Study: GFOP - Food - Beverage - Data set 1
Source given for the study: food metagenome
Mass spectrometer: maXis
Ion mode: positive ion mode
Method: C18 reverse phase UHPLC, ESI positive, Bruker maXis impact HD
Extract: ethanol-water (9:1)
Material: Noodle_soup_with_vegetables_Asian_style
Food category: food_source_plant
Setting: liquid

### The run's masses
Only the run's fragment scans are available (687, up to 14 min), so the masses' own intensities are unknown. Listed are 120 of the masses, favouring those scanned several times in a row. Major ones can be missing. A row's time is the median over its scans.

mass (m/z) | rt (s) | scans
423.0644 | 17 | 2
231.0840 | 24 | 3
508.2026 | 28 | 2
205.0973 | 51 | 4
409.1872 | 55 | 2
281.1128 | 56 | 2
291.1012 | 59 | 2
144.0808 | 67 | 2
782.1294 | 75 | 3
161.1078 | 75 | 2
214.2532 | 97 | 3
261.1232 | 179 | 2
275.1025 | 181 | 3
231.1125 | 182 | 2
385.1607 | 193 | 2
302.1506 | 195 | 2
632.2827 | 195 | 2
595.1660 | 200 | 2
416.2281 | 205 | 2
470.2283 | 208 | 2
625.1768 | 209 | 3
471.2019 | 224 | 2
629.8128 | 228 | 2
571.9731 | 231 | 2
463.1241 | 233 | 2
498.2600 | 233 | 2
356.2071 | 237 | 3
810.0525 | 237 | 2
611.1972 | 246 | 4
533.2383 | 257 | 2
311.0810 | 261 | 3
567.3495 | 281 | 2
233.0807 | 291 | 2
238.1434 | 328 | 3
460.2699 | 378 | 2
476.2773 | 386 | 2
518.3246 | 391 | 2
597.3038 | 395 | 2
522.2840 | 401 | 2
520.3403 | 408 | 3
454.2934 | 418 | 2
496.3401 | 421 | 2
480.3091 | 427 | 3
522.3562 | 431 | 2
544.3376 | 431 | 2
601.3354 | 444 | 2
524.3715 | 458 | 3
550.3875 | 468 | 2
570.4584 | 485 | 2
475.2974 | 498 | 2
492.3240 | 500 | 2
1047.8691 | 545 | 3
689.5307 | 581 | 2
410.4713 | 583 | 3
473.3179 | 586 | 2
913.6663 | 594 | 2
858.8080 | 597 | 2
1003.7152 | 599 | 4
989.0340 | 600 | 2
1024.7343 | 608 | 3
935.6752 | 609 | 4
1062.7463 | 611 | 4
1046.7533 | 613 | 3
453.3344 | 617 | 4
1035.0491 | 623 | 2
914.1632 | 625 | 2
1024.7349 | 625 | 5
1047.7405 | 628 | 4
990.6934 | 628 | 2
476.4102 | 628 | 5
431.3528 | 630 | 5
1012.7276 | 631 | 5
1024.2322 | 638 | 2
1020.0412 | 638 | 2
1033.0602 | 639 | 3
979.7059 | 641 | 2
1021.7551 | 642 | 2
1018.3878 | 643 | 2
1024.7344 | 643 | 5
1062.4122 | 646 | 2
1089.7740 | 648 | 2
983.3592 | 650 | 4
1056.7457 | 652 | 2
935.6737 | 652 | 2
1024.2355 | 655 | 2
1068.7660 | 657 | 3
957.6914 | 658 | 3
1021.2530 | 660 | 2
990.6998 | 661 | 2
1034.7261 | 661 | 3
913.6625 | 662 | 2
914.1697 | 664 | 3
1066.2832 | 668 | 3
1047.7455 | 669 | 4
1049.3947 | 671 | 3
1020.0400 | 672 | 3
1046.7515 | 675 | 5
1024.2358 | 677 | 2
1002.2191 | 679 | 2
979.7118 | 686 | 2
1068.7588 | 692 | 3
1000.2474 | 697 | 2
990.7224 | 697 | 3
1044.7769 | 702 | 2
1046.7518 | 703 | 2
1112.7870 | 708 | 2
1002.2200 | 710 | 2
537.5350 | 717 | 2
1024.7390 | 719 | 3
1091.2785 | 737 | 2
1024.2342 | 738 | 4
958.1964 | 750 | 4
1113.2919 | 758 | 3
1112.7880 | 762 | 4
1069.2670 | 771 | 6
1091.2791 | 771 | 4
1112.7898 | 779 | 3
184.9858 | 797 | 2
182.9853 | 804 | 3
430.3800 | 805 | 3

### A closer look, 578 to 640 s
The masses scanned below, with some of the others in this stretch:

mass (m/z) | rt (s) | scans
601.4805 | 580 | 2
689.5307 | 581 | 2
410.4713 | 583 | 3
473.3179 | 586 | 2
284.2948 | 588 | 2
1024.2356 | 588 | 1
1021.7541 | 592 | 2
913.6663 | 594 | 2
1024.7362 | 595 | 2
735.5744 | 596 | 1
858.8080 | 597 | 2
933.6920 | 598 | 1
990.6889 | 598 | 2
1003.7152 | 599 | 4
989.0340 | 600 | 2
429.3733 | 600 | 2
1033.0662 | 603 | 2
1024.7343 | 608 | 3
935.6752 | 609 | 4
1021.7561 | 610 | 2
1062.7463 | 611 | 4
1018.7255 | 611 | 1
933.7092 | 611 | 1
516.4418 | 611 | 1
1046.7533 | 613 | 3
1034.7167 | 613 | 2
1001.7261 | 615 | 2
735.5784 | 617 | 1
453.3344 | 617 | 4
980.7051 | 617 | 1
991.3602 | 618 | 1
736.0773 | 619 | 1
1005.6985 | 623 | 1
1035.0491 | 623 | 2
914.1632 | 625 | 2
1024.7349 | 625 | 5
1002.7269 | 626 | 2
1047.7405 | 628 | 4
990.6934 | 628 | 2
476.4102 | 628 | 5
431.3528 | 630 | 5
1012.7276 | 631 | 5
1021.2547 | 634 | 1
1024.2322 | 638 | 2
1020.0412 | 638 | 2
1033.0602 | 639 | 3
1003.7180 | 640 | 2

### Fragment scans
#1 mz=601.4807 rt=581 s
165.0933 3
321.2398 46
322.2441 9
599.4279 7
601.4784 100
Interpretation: Ion formula probably C36H66NaO5+. Estimated probability 0.72.
Assigned peaks: m/z 601.4784 precursor | m/z 321.2398 C18H34NaO3+

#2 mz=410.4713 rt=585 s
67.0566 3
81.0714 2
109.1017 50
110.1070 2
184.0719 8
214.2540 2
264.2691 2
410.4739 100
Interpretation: Ion formula probably C28H60N+.

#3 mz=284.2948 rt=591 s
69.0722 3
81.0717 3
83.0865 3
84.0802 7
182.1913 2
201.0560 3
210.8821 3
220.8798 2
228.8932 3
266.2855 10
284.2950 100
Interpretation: C18H38NO+; most likely C18H37NO as [M+H]+. No structure assigned. Estimated probability 0.91.
Assigned peaks: m/z 284.2950 precursor | m/z 266.2855 C18H36N+ loss of H2O | m/z 182.1913 C12H24N+ | m/z 84.0802 C5H10N+ | m/z 83.0865 C6H11+

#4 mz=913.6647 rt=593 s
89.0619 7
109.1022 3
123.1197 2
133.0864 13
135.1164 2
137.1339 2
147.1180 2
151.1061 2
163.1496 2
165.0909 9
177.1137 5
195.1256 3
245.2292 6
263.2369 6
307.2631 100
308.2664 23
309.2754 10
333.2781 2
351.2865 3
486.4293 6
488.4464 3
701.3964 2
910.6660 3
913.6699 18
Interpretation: Ion formula probably C50H94N2O10P+. This ion alone may not settle the call. Estimated probability 0.55.
Assigned peaks: m/z 913.6699 precursor | m/z 263.2369 C18H31O+ | m/z 165.0909 C10H13O2+

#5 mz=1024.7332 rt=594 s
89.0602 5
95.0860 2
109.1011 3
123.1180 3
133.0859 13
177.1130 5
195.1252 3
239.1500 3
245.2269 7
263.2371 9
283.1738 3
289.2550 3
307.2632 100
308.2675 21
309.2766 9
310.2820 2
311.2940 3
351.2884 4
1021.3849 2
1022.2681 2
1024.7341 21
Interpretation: Ion formula probably C59H104NNaO9P+. This ion alone may not settle the call. Estimated probability 0.59.
Assigned peaks: m/z 1024.7341 precursor | m/z 309.2766 C18H38NaO2+ | m/z 263.2371 C18H31O+ | m/z 245.2269 C18H29+

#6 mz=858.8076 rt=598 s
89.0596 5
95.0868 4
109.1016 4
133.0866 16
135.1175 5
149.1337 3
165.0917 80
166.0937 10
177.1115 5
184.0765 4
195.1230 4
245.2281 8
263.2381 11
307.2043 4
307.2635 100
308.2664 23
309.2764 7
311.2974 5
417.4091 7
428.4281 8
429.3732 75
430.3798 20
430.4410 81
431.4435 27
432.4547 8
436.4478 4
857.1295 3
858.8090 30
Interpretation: Small ions: 133.0866 C6H13O3+, 89.0596 C4H9O2+. Commonly read as 133.0866 (polyethylene glycol unit), though other structures fit.

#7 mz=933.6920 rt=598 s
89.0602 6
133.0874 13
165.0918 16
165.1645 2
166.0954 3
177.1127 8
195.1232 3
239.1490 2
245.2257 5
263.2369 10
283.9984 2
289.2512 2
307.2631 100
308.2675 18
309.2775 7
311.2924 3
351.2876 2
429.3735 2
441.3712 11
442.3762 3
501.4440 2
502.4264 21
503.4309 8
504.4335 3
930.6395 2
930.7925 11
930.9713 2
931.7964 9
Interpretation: Small ions: 165.0918 C10H13O2+, 89.0602 C4H9O2+.

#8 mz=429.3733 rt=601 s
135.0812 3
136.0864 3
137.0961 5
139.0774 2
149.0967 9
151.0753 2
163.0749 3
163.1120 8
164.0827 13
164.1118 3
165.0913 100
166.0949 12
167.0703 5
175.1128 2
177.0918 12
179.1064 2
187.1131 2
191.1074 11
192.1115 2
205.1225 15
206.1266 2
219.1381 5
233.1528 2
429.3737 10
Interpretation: C29H49O2+; most likely C29H48O2 as [M+H]+. No structure assigned. Estimated probability 0.74. Likely class: Prenol lipids.
Assigned peaks: m/z 429.3737 precursor | m/z 219.1381 C14H19O2+ | m/z 205.1225 C13H17O2+ | m/z 191.1074 C12H15O2+ | m/z 177.0918 C11H13O2+ | m/z 165.0913 C10H13O2+ | m/z 164.0827 C10H12O2+• | m/z 163.1120 C11H15O+ | m/z 149.0967 C10H13O+ | m/z 137.0961 C9H13O+

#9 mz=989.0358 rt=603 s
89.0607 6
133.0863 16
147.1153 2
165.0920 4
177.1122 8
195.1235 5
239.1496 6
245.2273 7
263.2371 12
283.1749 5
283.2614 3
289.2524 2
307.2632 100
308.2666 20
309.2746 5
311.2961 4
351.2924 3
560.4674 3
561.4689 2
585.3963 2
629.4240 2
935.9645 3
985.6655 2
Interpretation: Small ions: 133.0863 C6H13O3+, 89.0607 C4H9O2+. Commonly read as 133.0863 (polyethylene glycol unit), though other structures fit.

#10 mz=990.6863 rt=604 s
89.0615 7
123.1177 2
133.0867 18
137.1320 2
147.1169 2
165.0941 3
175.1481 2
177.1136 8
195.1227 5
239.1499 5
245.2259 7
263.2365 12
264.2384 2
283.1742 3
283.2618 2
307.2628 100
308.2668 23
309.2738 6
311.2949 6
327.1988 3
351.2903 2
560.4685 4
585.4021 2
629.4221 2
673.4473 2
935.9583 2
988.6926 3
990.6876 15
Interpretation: C60H98NO6P2+; most likely C30H47O3P as [2M+NH4]+. No structure assigned. This ion alone may not settle the call. Estimated probability 0.75.
Assigned peaks: m/z 990.6876 precursor | m/z 311.2949 C20H39O2+ | m/z 263.2365 C18H31O+ | m/z 245.2259 C18H29+

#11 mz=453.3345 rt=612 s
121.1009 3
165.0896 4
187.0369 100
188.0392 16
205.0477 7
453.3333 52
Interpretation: Ion formula probably C28H46NaO3+. Estimated probability 0.58.
Structure candidates for C28H46O3 [M+Na]+, most likely first: Cc1c(O)cc2c(c1C=O)OC(C)(CCCC(C)CCCC(C)CCCC(C)C)CC2 11% | Cc1cc(O)c(C=O)c2c1OC(C)(CCCC(C)CCCC(C)CCCC(C)C)CC2 10% | CC(=O)c1c(O)ccc2c1OC(C)(CCCC(C)CCCC(C)CCCC(C)C)CC2 6% | CC(=O)c1cc2c(cc1O)OC(C)(CCCC(C)CCCC(C)CCCC(C)C)CC2 4% | none of these 69%
Assigned peaks: m/z 453.3333 precursor | m/z 187.0369 C9H8NaO3+

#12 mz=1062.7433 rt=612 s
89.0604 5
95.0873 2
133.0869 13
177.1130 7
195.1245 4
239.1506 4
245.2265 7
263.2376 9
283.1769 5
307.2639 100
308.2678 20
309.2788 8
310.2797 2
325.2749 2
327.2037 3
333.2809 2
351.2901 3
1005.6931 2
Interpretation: Small ions: 133.0869 C6H13O3+, 89.0604 C4H9O2+.

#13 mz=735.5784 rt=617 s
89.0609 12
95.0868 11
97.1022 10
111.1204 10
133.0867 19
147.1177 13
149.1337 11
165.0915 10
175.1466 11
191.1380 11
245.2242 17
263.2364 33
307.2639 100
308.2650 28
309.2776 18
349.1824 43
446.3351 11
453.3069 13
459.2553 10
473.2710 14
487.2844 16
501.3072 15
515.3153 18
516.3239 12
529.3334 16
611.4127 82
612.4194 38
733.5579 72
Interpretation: Small ions: 147.1177 C11H15+, 133.0867 C6H13O3+. Commonly read as 133.0867 (polyethylene glycol unit), though other structures fit.

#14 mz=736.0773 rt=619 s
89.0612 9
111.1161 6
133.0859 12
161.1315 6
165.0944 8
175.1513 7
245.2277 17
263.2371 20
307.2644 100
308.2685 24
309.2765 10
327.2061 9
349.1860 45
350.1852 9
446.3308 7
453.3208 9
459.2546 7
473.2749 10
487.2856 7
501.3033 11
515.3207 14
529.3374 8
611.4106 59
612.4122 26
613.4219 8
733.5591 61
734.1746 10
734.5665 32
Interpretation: No confident match or formula.

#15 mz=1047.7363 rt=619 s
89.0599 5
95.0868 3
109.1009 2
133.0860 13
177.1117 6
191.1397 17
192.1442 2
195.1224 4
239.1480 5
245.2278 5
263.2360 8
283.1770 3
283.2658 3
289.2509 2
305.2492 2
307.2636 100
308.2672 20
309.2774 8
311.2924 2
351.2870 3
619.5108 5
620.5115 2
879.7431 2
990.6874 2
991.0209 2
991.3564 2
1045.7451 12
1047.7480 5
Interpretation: Ion formula probably C58H104NaO14+. This ion alone may not settle the call. Estimated probability 0.68.
Assigned peaks: m/z 309.2774 C18H38NaO2+ | m/z 263.2360 C16H32NaO+ | m/z 245.2278 C18H29+ | m/z 195.1224 C8H19O5+

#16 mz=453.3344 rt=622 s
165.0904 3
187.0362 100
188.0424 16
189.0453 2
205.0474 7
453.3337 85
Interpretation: Ion formula probably C28H46NaO3+. Estimated probability 0.58.
Structure candidates for C28H46O3 [M+Na]+, most likely first: Cc1c(O)cc2c(c1C=O)OC(C)(CCCC(C)CCCC(C)CCCC(C)C)CC2 11% | Cc1cc(O)c(C=O)c2c1OC(C)(CCCC(C)CCCC(C)CCCC(C)C)CC2 10% | CC(=O)c1c(O)ccc2c1OC(C)(CCCC(C)CCCC(C)CCCC(C)C)CC2 6% | CC(=O)c1cc2c(cc1O)OC(C)(CCCC(C)CCCC(C)CCCC(C)C)CC2 4% | none of these 69%
Assigned peaks: m/z 453.3337 precursor | m/z 187.0362 C9H8NaO3+

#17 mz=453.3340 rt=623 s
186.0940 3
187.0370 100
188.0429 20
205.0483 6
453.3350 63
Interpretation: Ion formula probably C28H46NaO3+. Estimated probability 0.58.
Structure candidates for C28H46O3 [M+Na]+, most likely first: Cc1c(O)cc2c(c1C=O)OC(C)(CCCC(C)CCCC(C)CCCC(C)C)CC2 11% | Cc1cc(O)c(C=O)c2c1OC(C)(CCCC(C)CCCC(C)CCCC(C)C)CC2 10% | CC(=O)c1c(O)ccc2c1OC(C)(CCCC(C)CCCC(C)CCCC(C)C)CC2 6% | CC(=O)c1cc2c(cc1O)OC(C)(CCCC(C)CCCC(C)CCCC(C)C)CC2 4% | none of these 69%
Assigned peaks: m/z 453.3350 precursor | m/z 187.0370 C9H8NaO3+

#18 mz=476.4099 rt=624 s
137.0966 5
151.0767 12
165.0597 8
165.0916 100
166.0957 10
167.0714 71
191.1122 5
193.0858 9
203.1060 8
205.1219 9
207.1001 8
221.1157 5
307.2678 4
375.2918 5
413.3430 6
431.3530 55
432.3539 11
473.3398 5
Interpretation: Losses from the precursor: C2H7N to 431.3530. Candidate ion formulas, none certain: C30H54NO3+, score 0.86. The first would be C30H53NO3 as [M+H]+. Under C30H54NO3+: peaks explained: 431.3530 C28H47O3+, 413.3430 C28H45O2+, 375.2918 C24H39O3+, 205.1219 C13H17O2+, 193.0858 C11H13O3+, 167.0714 C9H11O3+, 165.0916 C10H13O2+, 151.0767 C9H11O2+, 137.0966 C9H13O+.

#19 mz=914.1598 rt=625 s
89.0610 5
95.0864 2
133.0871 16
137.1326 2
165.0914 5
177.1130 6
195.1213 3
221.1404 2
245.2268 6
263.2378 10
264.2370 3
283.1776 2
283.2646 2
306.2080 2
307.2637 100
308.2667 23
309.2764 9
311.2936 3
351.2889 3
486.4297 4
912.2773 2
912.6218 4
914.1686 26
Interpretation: C30H43N7O18P3S+; most likely C30H42N7O18P3S as [M+H]+. No structure assigned. Estimated probability 0.89.
Structure candidates for C30H42N7O18P3S [M+H]+, most likely first: Coumaroyl-CoA, CC(C)(COP(=O)(O)OP(=O)(O)OCC1OC(n2cnc3c(N)ncnc32)C(O)C1OP(=O)(O)O)C(O)C(=O)NCCC(=O)NCCSC(=O)C=Cc1ccc(O)cc1 47% | benzoylacetyl-CoA, CC(C)(COP(=O)(O)OP(=O)(O)OCC1OC(n2cnc3c(N)ncnc32)C(O)C1OP(=O)(O)O)C(O)C(=O)NCCC(=O)NCCSC(=O)CC(=O)c1ccccc1 8% | none of these 45%
Assigned peaks: m/z 914.1686 precursor | m/z 309.2764 C16H33N6+ | m/z 245.2268 C18H29+ | m/z 133.0871 C6H13O3+

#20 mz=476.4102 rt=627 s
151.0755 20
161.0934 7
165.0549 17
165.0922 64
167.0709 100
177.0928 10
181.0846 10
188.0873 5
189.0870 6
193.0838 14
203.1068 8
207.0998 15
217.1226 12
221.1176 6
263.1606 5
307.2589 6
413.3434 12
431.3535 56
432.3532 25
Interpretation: Losses from the precursor: C2H7N to 431.3535. Candidate ion formulas, none certain: C30H54NO3+, score 0.81. The first would be C30H53NO3 as [M+H]+. Under C30H54NO3+: assigned ions: 431.3535 C28H47O3+, 413.3434 C28H45O2+, 221.1176 C13H17O3+, 217.1226 C14H17O2+, 203.1068 C13H15O2+, 167.0709 C9H11O3+, 165.0922 C10H13O2+, 165.0549 C9H9O3+, 151.0755 C9H11O2+.

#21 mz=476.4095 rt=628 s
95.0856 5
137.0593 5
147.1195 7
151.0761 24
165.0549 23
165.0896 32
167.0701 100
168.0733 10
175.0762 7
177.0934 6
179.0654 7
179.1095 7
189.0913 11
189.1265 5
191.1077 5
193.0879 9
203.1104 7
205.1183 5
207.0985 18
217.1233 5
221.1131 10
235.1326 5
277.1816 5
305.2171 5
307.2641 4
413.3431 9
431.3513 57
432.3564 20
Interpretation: Losses from the precursor: C2H7N to 431.3513. Small ions: 151.0761 C9H11O2+.

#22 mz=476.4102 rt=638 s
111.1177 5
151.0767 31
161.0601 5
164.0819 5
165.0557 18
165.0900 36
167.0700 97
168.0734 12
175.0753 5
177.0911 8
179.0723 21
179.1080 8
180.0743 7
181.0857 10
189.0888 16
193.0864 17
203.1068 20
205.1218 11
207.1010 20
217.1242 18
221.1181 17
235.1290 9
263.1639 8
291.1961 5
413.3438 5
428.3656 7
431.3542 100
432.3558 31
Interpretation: Losses from the precursor: C2H7N to 431.3542. Small ions: 111.1177 C8H15+.

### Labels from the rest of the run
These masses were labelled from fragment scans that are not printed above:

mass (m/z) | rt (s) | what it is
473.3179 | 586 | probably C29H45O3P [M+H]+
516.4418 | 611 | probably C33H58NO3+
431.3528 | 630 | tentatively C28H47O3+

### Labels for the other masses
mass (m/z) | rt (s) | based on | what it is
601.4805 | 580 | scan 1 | tentatively C36H66NaO5+
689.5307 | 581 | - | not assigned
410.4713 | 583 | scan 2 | tentatively C28H60N+
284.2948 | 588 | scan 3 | probably C18H37NO [M+H]+
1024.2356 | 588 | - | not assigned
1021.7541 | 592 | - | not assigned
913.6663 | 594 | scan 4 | tentatively C50H94N2O10P+
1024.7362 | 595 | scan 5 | tentatively C59H104NNaO9P+
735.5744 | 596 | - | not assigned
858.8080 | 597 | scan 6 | not assigned
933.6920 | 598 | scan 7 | not assigned
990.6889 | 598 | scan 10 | probably C30H47O3P [2M+NH4]+
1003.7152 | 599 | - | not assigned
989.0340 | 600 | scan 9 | not assigned
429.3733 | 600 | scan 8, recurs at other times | probably C29H48O2 [M+H]+ (perhaps background, or a peak's tail)
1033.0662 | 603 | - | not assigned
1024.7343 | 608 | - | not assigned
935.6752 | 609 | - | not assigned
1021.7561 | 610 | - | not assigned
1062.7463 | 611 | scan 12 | not assigned
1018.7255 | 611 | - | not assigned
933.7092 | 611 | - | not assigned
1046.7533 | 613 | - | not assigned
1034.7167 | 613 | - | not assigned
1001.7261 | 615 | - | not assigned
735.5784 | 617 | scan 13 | not assigned
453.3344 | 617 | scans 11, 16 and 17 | tentatively C28H46NaO3+
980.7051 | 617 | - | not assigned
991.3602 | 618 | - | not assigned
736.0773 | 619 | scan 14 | not assigned
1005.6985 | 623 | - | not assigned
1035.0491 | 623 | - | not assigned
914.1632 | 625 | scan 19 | probably C30H42N7O18P3S [M+H]+
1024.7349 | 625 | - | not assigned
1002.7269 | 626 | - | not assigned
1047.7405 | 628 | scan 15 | tentatively C58H104NaO14+
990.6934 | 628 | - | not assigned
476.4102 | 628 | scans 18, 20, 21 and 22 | not assigned
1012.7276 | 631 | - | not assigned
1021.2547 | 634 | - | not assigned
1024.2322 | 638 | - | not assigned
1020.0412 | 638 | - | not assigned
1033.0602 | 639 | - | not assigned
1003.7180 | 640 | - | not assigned